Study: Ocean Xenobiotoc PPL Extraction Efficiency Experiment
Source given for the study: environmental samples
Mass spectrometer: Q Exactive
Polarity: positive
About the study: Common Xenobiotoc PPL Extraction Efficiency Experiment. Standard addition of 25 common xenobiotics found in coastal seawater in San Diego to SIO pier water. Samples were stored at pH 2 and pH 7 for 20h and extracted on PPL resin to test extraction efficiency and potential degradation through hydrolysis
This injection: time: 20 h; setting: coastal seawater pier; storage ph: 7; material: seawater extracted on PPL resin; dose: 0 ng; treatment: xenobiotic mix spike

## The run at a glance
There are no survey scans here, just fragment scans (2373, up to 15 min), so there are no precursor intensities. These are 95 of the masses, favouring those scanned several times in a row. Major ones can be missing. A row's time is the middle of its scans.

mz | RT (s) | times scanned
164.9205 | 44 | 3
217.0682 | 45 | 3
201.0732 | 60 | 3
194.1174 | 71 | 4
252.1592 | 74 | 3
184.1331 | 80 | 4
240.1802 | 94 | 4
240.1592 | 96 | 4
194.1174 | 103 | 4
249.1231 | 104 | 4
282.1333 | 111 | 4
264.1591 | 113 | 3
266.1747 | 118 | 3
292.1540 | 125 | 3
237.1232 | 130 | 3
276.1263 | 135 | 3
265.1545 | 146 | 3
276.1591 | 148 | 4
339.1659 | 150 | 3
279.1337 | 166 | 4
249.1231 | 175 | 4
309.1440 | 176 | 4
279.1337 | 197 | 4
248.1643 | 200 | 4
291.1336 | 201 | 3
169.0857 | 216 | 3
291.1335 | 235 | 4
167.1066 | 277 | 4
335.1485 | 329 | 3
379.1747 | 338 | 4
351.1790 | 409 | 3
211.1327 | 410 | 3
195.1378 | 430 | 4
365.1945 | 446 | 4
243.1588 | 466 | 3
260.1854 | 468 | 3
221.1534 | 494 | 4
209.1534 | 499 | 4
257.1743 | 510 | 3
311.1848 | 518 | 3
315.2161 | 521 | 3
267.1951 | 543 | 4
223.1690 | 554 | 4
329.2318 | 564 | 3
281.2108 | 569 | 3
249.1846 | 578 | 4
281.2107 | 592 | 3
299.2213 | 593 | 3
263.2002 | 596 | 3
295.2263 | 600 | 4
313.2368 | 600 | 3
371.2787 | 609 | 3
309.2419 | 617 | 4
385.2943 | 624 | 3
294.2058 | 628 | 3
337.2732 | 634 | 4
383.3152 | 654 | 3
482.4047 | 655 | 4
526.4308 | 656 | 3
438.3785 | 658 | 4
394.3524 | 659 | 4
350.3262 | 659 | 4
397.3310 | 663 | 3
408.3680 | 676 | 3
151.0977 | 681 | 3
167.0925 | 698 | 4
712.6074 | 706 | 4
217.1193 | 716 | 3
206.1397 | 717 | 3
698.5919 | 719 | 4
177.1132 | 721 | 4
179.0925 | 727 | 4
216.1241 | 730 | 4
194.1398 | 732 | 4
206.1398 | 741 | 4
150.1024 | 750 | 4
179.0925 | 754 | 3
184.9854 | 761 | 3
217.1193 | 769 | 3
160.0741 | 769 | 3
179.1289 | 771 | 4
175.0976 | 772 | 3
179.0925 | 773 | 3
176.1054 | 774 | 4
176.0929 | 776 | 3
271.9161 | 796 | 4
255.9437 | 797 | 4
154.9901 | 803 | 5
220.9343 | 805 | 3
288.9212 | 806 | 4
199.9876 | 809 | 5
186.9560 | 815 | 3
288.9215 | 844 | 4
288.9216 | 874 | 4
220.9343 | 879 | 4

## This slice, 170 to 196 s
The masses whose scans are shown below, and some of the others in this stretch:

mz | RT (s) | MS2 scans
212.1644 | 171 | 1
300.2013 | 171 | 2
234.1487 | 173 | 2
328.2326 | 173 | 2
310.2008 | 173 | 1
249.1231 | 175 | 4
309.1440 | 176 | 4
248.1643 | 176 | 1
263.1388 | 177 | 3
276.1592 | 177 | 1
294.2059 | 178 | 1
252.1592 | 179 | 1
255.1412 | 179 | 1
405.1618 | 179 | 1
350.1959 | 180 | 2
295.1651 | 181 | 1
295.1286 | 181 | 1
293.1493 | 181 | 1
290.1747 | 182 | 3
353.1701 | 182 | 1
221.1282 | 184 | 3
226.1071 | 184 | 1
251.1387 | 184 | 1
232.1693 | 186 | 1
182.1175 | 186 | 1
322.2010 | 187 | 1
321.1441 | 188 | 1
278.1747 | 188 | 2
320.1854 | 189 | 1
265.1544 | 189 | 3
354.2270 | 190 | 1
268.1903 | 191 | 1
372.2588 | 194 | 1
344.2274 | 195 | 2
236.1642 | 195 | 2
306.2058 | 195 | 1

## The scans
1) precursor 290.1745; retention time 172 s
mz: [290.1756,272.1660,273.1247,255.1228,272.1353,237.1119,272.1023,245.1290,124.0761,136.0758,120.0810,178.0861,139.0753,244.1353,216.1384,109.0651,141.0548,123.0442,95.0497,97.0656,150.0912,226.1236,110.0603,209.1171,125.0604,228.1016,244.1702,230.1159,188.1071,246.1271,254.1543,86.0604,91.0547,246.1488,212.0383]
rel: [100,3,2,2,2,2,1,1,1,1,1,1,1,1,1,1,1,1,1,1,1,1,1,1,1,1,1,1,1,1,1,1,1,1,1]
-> Best ion formula, uncertain: C17H24NO3+. (p = 0.85).
Assigned peaks:
  86.0604 = C4H8NO+
  91.0547 = C7H7+
  95.0497 = C6H7O+
  97.0656 = C6H9O+
  109.0651 = C7H9O+
  110.0603 = C6H8NO+
  120.0810 = C8H10N+
  123.0442 = C7H7O2+
  124.0761 = C7H10NO+
  125.0604 = C7H9O2+
  136.0758 = C8H10NO+
  139.0753 = C8H11O2+
  141.0548 = C7H9O3+
  150.0912 = C9H12NO+
  178.0861 = C10H12NO2+
  188.1071 = C12H14NO+
  209.1171 = C12H17O3+ (loss of C5H7N)
  216.1384 = C14H18NO+ (loss of C3H6O2)
  226.1236 = C15H16NO+
  228.1016 = C14H14NO2+
  244.1702 = C16H22NO+ (loss of CH2O2)
  246.1488 = C15H20NO2+ (loss of C2H4O)
  254.1543 = C17H20NO+ (loss of 2 H2O)
  272.1660 = C17H22NO2+ (loss of H2O)
  290.1756 = C17H24NO3+ (precursor)

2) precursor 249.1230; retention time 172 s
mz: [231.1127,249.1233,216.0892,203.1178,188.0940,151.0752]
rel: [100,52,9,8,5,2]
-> Likely formula C13H16N2O3 ([M+H]+, ion C13H17N2O3+). (p = 0.90).
Ranked candidates for C13H16N2O3 [M+H]+:
  Cc1c(N)c(O)c2c(C)c3n(c2c1O)CCC3O 0.05
  Cc1c(CO)c2c(n1C)C(=O)C=C(N(C)C)C2=O 0.05
  CC1=C(N2CC2)C(=O)C(CCO)=C(N2CC2)C1=O 0.03
  something else 0.87
Assigned peaks:
  203.1178 = C12H15N2O+ (loss of CH2O2)
  231.1127 = C13H15N2O2+ (loss of H2O)
  249.1233 = C13H17N2O3+ (precursor)

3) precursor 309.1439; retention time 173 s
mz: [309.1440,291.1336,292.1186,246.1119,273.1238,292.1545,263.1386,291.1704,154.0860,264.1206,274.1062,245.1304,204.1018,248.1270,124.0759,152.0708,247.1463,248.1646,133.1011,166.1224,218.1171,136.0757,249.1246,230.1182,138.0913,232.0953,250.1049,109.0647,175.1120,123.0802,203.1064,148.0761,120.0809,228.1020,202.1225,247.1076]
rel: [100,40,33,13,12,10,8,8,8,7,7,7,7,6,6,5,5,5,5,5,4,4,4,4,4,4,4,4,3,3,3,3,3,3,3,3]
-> The ion is C15H21N2O5+.

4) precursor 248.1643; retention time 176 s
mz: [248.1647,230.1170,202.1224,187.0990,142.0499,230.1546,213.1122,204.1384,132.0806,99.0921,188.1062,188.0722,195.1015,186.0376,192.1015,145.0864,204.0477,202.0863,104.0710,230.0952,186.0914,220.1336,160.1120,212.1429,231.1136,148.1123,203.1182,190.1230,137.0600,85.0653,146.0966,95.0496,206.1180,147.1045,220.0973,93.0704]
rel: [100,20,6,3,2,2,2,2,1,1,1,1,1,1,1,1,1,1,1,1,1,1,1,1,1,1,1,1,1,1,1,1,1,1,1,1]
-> Best ion formula, uncertain: C15H22NO2+.

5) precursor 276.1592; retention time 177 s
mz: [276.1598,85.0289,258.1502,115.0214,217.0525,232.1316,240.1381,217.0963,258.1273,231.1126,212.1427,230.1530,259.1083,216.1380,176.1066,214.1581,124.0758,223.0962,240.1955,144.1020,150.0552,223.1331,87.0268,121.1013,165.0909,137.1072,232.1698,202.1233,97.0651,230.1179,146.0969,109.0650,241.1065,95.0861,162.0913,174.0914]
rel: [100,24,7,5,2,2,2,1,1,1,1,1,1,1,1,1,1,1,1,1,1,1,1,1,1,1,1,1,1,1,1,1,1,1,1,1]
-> Best ion formula, uncertain: C16H22NO3+. (p = 0.81).
Assigned peaks:
  85.0289 = C4H5O2+
  124.0758 = C7H10NO+
  176.1066 = C11H14NO+
  216.1380 = C14H18NO+ (loss of C2H4O2)
  240.1381 = C16H18NO+ (loss of 2 H2O)
  258.1502 = C16H20NO2+ (loss of H2O)
  276.1598 = C16H22NO3+ (precursor)

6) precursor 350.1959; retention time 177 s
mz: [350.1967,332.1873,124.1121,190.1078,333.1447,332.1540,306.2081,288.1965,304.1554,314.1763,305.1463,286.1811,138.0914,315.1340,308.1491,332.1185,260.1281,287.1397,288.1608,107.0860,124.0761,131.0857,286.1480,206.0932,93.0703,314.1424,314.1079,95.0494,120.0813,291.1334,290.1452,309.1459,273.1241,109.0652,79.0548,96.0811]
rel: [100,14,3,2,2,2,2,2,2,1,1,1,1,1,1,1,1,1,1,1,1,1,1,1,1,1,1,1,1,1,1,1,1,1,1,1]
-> Best ion formula, uncertain: C19H28NO5+. This scan alone may not settle the call. (p = 0.83).
Assigned peaks:
  93.0703 = C7H9+
  95.0494 = C6H7O+
  107.0860 = C8H11+
  120.0813 = C8H10N+
  124.0761 = C7H10NO+
  124.1121 = C8H14N+
  131.0857 = C10H11+
  138.0914 = C8H12NO+
  190.1078 = C8H16NO4+
  260.1281 = C15H18NO3+ (loss of C4H10O2)
  286.1811 = C18H24NO2+ (loss of CH2O2 + H2O)
  288.1608 = C17H22NO3+ (loss of C2H6O2)
  288.1965 = C18H26NO2+ (loss of CH2O3)
  304.1554 = C17H22NO4+ (loss of C2H6O)
  306.2081 = C18H28NO3+ (loss of CO2)
  308.1491 = C16H22NO5+ (loss of C3H6)
  314.1763 = C19H24NO3+ (loss of 2 H2O)
  332.1873 = C19H26NO4+ (loss of H2O)
  350.1967 = C19H28NO5+ (precursor)

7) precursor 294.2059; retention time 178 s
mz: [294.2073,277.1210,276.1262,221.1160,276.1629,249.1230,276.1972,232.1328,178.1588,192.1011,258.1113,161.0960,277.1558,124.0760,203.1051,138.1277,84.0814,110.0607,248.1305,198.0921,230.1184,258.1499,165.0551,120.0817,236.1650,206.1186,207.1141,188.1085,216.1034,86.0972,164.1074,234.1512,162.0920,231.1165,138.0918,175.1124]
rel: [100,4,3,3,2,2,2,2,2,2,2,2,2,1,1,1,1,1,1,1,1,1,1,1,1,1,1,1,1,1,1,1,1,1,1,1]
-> The ion is C17H28NO3+. This scan alone may not settle the call.

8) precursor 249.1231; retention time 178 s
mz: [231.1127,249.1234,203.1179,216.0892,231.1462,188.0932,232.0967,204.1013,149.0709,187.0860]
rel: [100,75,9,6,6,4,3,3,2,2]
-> Likely formula C13H16N2O3 ([M+H]+, ion C13H17N2O3+). (p = 0.73).
Ranked candidates for C13H16N2O3 [M+H]+:
  CC1=C(N2CC2)C(=O)C(CCO)=C(N2CC2)C1=O 0.07
  Cc1c(CO)c2c(n1C)C(=O)C=C(N(C)C)C2=O 0.07
  something else 0.86
Assigned peaks:
  203.1179 = C12H15N2O+ (loss of CH2O2)
  231.1127 = C13H15N2O2+ (loss of H2O)
  249.1234 = C13H17N2O3+ (precursor)

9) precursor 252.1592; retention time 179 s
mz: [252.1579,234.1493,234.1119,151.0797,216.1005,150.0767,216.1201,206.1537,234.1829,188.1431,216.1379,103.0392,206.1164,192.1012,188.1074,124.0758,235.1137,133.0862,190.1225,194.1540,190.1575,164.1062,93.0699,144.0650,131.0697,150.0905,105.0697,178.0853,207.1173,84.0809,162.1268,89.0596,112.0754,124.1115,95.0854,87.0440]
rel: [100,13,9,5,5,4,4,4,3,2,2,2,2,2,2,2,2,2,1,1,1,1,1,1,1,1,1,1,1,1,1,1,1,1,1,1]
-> Precursor loses H2O to 234.1493, 2 H2O to 216.1379, CH2O2 to 206.1537, CH2O2 + H2O to 188.1431. Fragments with one fitting formula: 124.0758 C7H10NO+, 105.0697 C8H9+, 103.0392 C4H7O3+, 95.0854 C7H11+, 93.0699 C7H9+, 89.0596 C4H9O2+, 87.0440 C4H7O2+, 84.0809 C5H10N+. Formula: undetermined. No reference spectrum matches.

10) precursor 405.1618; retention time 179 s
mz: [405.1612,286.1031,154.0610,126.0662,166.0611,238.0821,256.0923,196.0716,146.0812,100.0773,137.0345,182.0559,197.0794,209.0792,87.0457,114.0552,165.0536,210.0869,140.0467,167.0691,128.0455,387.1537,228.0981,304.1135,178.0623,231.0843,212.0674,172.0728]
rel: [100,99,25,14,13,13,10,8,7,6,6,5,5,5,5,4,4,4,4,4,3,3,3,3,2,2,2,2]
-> Fragments with one fitting formula: 166.0611 C7H8N3O2+, 146.0812 C6H12NO3+, 137.0345 C6H5N2O2+, 126.0662 C5H8N3O+. Formula: undetermined. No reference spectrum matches.

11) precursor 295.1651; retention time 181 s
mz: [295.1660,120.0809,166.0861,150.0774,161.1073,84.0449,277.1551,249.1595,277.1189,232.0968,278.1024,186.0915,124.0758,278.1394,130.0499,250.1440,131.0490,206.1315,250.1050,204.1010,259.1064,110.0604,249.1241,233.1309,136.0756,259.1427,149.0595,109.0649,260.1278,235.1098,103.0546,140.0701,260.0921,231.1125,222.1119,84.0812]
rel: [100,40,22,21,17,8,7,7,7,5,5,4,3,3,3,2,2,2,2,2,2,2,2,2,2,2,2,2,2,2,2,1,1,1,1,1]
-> Best ion formula, uncertain: C15H23N2O4+. (p = 0.88).
Assigned peaks:
  84.0449 = C4H6NO+
  110.0604 = C6H8NO+
  120.0809 = C8H10N+
  124.0758 = C7H10NO+
  130.0499 = C5H8NO3+
  131.0490 = C9H7O+
  136.0756 = C8H10NO+
  150.0774 = C5H12NO4+
  161.1073 = C10H13N2+
  166.0861 = C9H12NO2+
  186.0915 = C12H12NO+
  232.0968 = C13H14NO3+
  249.1241 = C13H17N2O3+ (loss of C2H6O)
  249.1595 = C14H21N2O2+ (loss of CH2O2)
  250.1440 = C14H20NO3+ (loss of CH3NO)
  277.1551 = C15H21N2O3+ (loss of H2O)
  278.1394 = C15H20NO4+ (loss of NH3)
  295.1660 = C15H23N2O4+ (precursor)

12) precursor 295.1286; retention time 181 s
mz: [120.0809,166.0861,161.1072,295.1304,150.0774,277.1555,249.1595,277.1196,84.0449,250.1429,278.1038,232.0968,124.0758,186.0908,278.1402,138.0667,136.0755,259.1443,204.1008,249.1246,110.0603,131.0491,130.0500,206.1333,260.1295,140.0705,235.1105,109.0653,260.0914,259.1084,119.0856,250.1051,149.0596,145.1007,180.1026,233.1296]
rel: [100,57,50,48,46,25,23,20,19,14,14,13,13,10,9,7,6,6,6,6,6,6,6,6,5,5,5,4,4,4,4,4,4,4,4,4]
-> [M+H]+ of C14H18N2O5, probably Glutamylphenylalanine, NC(CCC(=O)NC(Cc1ccccc1)C(=O)O)C(=O)O. (p = 0.74). Class: Carboxylic acids and derivatives.
Ranked candidates for C14H18N2O5 [M+H]+:
  Glutamylphenylalanine, NC(CCC(=O)NC(Cc1ccccc1)C(=O)O)C(=O)O 0.74
  something else 0.26
Assigned peaks:
  84.0449 = C4H6NO+
  109.0653 = C7H9O+
  110.0603 = C6H8NO+
  120.0809 = C8H10N+ phenylalanine immonium
  124.0758 = C7H10NO+
  130.0500 = C5H8NO3+
  131.0491 = C9H7O+
  136.0755 = C8H10NO+
  140.0705 = C7H10NO2+
  150.0774 = C5H12NO4+
  161.1072 = C10H13N2+
  166.0861 = C9H12NO2+
  232.0968 = C13H14NO3+ (loss of CH5NO2)
  249.1246 = C13H17N2O3+ (loss of CH2O2)
  259.1084 = C14H15N2O3+ (loss of 2 H2O)
  260.0914 = C14H14NO4+ (loss of H2O + NH3)
  277.1196 = C14H17N2O4+ (loss of H2O)
  278.1038 = C14H16NO5+ (loss of NH3)
  295.1304 = C14H19N2O5+ (precursor)

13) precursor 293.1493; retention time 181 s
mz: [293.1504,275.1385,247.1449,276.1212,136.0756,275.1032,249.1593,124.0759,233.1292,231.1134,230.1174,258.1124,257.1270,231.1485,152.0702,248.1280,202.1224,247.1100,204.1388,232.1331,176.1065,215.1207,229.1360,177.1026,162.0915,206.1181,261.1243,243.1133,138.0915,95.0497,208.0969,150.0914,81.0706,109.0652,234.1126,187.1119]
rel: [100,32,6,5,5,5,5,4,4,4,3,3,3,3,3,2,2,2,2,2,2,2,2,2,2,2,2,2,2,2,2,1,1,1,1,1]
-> The ion is C15H21N2O4+.

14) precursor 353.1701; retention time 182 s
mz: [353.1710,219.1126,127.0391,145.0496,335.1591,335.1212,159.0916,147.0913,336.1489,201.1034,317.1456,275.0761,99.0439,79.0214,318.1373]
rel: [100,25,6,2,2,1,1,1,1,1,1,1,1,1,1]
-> Best ion formula, uncertain: C17H25N2O6+. (p = 0.74).
Assigned peaks:
  127.0391 = C6H7O3+
  145.0496 = C6H9O4+
  147.0913 = C9H11N2+
  159.0916 = C10H11N2+
  219.1126 = C12H15N2O2+
  353.1710 = C17H25N2O6+ (precursor)

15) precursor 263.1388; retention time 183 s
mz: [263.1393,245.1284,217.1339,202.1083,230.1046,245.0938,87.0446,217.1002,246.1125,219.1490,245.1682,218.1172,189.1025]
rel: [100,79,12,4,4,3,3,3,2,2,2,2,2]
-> Likely formula C14H18N2O3 ([M+H]+, ion C14H19N2O3+). (p = 0.72).
Assigned peaks:
  217.1339 = C13H17N2O+ (loss of CH2O2)
  245.1284 = C14H17N2O2+ (loss of H2O)
  263.1393 = C14H19N2O3+ (precursor)

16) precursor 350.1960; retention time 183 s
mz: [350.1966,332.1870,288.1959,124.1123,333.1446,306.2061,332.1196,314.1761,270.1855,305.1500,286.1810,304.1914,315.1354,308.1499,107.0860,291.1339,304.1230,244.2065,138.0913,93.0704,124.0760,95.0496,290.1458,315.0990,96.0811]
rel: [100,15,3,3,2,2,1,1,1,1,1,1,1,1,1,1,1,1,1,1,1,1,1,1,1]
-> Best ion formula, uncertain: C19H28NO5+. This scan alone may not settle the call. (p = 0.83).
Assigned peaks:
  107.0860 = C8H11+
  124.1123 = C8H14N+
  270.1855 = C18H24NO+ (loss of CH4O4)
  286.1810 = C18H24NO2+ (loss of CH2O2 + H2O)
  288.1959 = C18H26NO2+ (loss of CH2O3)
  304.1914 = C18H26NO3+ (loss of CH2O2)
  308.1499 = C16H22NO5+ (loss of C3H6)
  314.1761 = C19H24NO3+ (loss of 2 H2O)
  332.1870 = C19H26NO4+ (loss of H2O)
  350.1966 = C19H28NO5+ (precursor)

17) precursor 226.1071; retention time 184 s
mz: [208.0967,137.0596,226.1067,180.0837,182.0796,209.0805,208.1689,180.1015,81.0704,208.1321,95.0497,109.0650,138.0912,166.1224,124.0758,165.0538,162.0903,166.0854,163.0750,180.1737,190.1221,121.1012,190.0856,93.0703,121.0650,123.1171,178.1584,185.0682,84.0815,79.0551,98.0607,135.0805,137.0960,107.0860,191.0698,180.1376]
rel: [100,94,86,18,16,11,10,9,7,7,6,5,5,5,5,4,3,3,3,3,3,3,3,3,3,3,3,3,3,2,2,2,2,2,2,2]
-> Likely formula C11H15NO4 ([M+H]+, ion C11H16NO4+). (p = 0.88).
Assigned peaks:
  81.0704 = C6H9+
  95.0497 = C6H7O+
  109.0650 = C7H9O+
  124.0758 = C7H10NO+
  137.0596 = C8H9O2+ (loss of C3H7NO2)
  138.0912 = C8H12NO+ (loss of C3H4O3)
  180.1015 = C10H14NO2+ (loss of CH2O2)
  208.0967 = C11H14NO3+ (loss of H2O)
  209.0805 = C11H13O4+ (loss of NH3)
  226.1067 = C11H16NO4+ (precursor)

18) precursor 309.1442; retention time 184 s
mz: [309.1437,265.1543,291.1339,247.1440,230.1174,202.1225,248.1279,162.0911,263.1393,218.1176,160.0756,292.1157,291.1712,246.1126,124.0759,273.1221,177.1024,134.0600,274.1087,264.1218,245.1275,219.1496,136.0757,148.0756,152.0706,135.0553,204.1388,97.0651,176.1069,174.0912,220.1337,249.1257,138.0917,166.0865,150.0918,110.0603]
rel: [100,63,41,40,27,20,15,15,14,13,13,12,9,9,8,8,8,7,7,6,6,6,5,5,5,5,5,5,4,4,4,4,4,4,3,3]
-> The ion is C15H21N2O5+. (p = 1.00).
Assigned peaks:
  97.0651 = C6H9O+
  110.0603 = C6H8NO+
  124.0759 = C7H10NO+
  134.0600 = C8H8NO+
  135.0553 = C7H7N2O+
  136.0757 = C8H10NO+
  138.0917 = C8H12NO+
  148.0756 = C9H10NO+
  150.0918 = C9H12NO+
  152.0706 = C8H10NO2+
  160.0756 = C10H10NO+
  162.0911 = C10H12NO+
  166.0865 = C9H12NO2+
  174.0912 = C11H12NO+
  176.1069 = C11H14NO+
  177.1024 = C10H13N2O+
  202.1225 = C13H16NO+
  204.1388 = C13H18NO+
  218.1176 = C13H16NO2+ (loss of C2H5NO3)
  219.1496 = C13H19N2O+ (loss of C2H2O4)
  220.1337 = C13H18NO2+ (loss of C2H3NO3)
  230.1174 = C14H16NO2+ (loss of CH5NO3)
  246.1126 = C14H16NO3+ (loss of CH5NO2)
  247.1440 = C14H19N2O2+ (loss of CH2O3)
  248.1279 = C14H18NO3+ (loss of CH3NO2)
  263.1393 = C14H19N2O3+ (loss of CH2O2)
  274.1087 = C15H16NO4+ (loss of H2O + NH3)
  291.1339 = C15H19N2O4+ (loss of H2O)
  309.1437 = C15H21N2O5+ (precursor)

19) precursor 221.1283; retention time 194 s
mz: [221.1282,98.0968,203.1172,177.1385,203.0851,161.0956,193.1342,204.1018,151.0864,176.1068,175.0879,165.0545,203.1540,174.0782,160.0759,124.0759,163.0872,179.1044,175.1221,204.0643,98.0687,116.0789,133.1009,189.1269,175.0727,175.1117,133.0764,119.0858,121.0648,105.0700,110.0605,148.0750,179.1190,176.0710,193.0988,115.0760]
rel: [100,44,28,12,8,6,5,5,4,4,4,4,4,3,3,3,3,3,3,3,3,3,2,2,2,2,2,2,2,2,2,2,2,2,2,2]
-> Likely formula C12H16N2O2 ([M+H]+, ion C12H17N2O2+). This scan alone may not settle the call. (p = 0.80).
Assigned peaks:
  98.0968 = C6H12N+
  105.0700 = C8H9+
  110.0605 = C6H8NO+
  115.0760 = C6H11O2+
  119.0858 = C9H11+
  121.0648 = C8H9O+
  124.0759 = C7H10NO+ (loss of C5H7NO)
  133.0764 = C8H9N2+ (loss of C4H8O2)
  151.0864 = C8H11N2O+ (loss of C4H6O)
  160.0759 = C10H10NO+ (loss of C2H7NO)
  161.0956 = C11H13O+ (loss of CH4N2O)
  163.0872 = C9H11N2O+ (loss of C3H6O)
  175.0879 = C10H11N2O+ (loss of C2H6O)
  176.0710 = C10H10NO2+ (loss of C2H7N)
  176.1068 = C11H14NO+ (loss of CH3NO)
  177.1385 = C11H17N2+ (loss of CO2)
  179.1190 = C10H15N2O+ (loss of C2H2O)
  193.1342 = C11H17N2O+ (loss of CO)
  204.1018 = C12H14NO2+ (loss of NH3)
  221.1282 = C12H17N2O2+ (precursor)

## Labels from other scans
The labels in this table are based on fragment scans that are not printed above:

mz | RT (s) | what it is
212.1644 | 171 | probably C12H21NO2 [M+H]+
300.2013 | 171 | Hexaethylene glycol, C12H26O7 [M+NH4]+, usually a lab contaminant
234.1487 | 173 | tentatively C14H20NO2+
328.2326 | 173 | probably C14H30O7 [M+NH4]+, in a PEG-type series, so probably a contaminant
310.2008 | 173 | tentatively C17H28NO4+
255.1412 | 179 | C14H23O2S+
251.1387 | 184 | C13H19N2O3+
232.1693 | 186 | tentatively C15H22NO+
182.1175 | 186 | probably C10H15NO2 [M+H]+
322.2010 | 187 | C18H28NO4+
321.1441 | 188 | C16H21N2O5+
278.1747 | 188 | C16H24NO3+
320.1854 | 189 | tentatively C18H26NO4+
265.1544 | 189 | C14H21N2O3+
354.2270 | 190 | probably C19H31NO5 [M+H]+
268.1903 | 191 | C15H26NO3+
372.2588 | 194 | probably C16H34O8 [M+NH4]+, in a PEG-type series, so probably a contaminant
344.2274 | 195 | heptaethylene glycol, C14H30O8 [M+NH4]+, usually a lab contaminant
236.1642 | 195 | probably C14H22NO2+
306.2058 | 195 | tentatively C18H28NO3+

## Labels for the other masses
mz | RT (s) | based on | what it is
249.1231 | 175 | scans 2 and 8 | probably C13H16N2O3 [M+H]+
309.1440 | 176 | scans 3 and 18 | probably C15H21N2O5+
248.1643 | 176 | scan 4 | tentatively C15H22NO2+
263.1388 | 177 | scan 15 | probably C14H18N2O3 [M+H]+
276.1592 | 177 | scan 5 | tentatively C16H22NO3+
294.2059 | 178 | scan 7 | probably C17H28NO3+
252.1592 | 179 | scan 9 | unlabelled
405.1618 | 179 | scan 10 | unlabelled
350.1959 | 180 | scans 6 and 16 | tentatively C19H28NO5+
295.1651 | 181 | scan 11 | tentatively C15H23N2O4+
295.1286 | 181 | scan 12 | likely Glutamylphenylalanine, C14H18N2O5 [M+H]+
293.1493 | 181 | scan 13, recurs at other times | probably C15H21N2O4+ (perhaps background, or a peak's tail)
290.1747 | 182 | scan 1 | tentatively C17H24NO3+
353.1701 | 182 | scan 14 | tentatively C17H25N2O6+
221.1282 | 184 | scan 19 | probably C12H16N2O2 [M+H]+
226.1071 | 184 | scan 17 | probably C11H15NO4 [M+H]+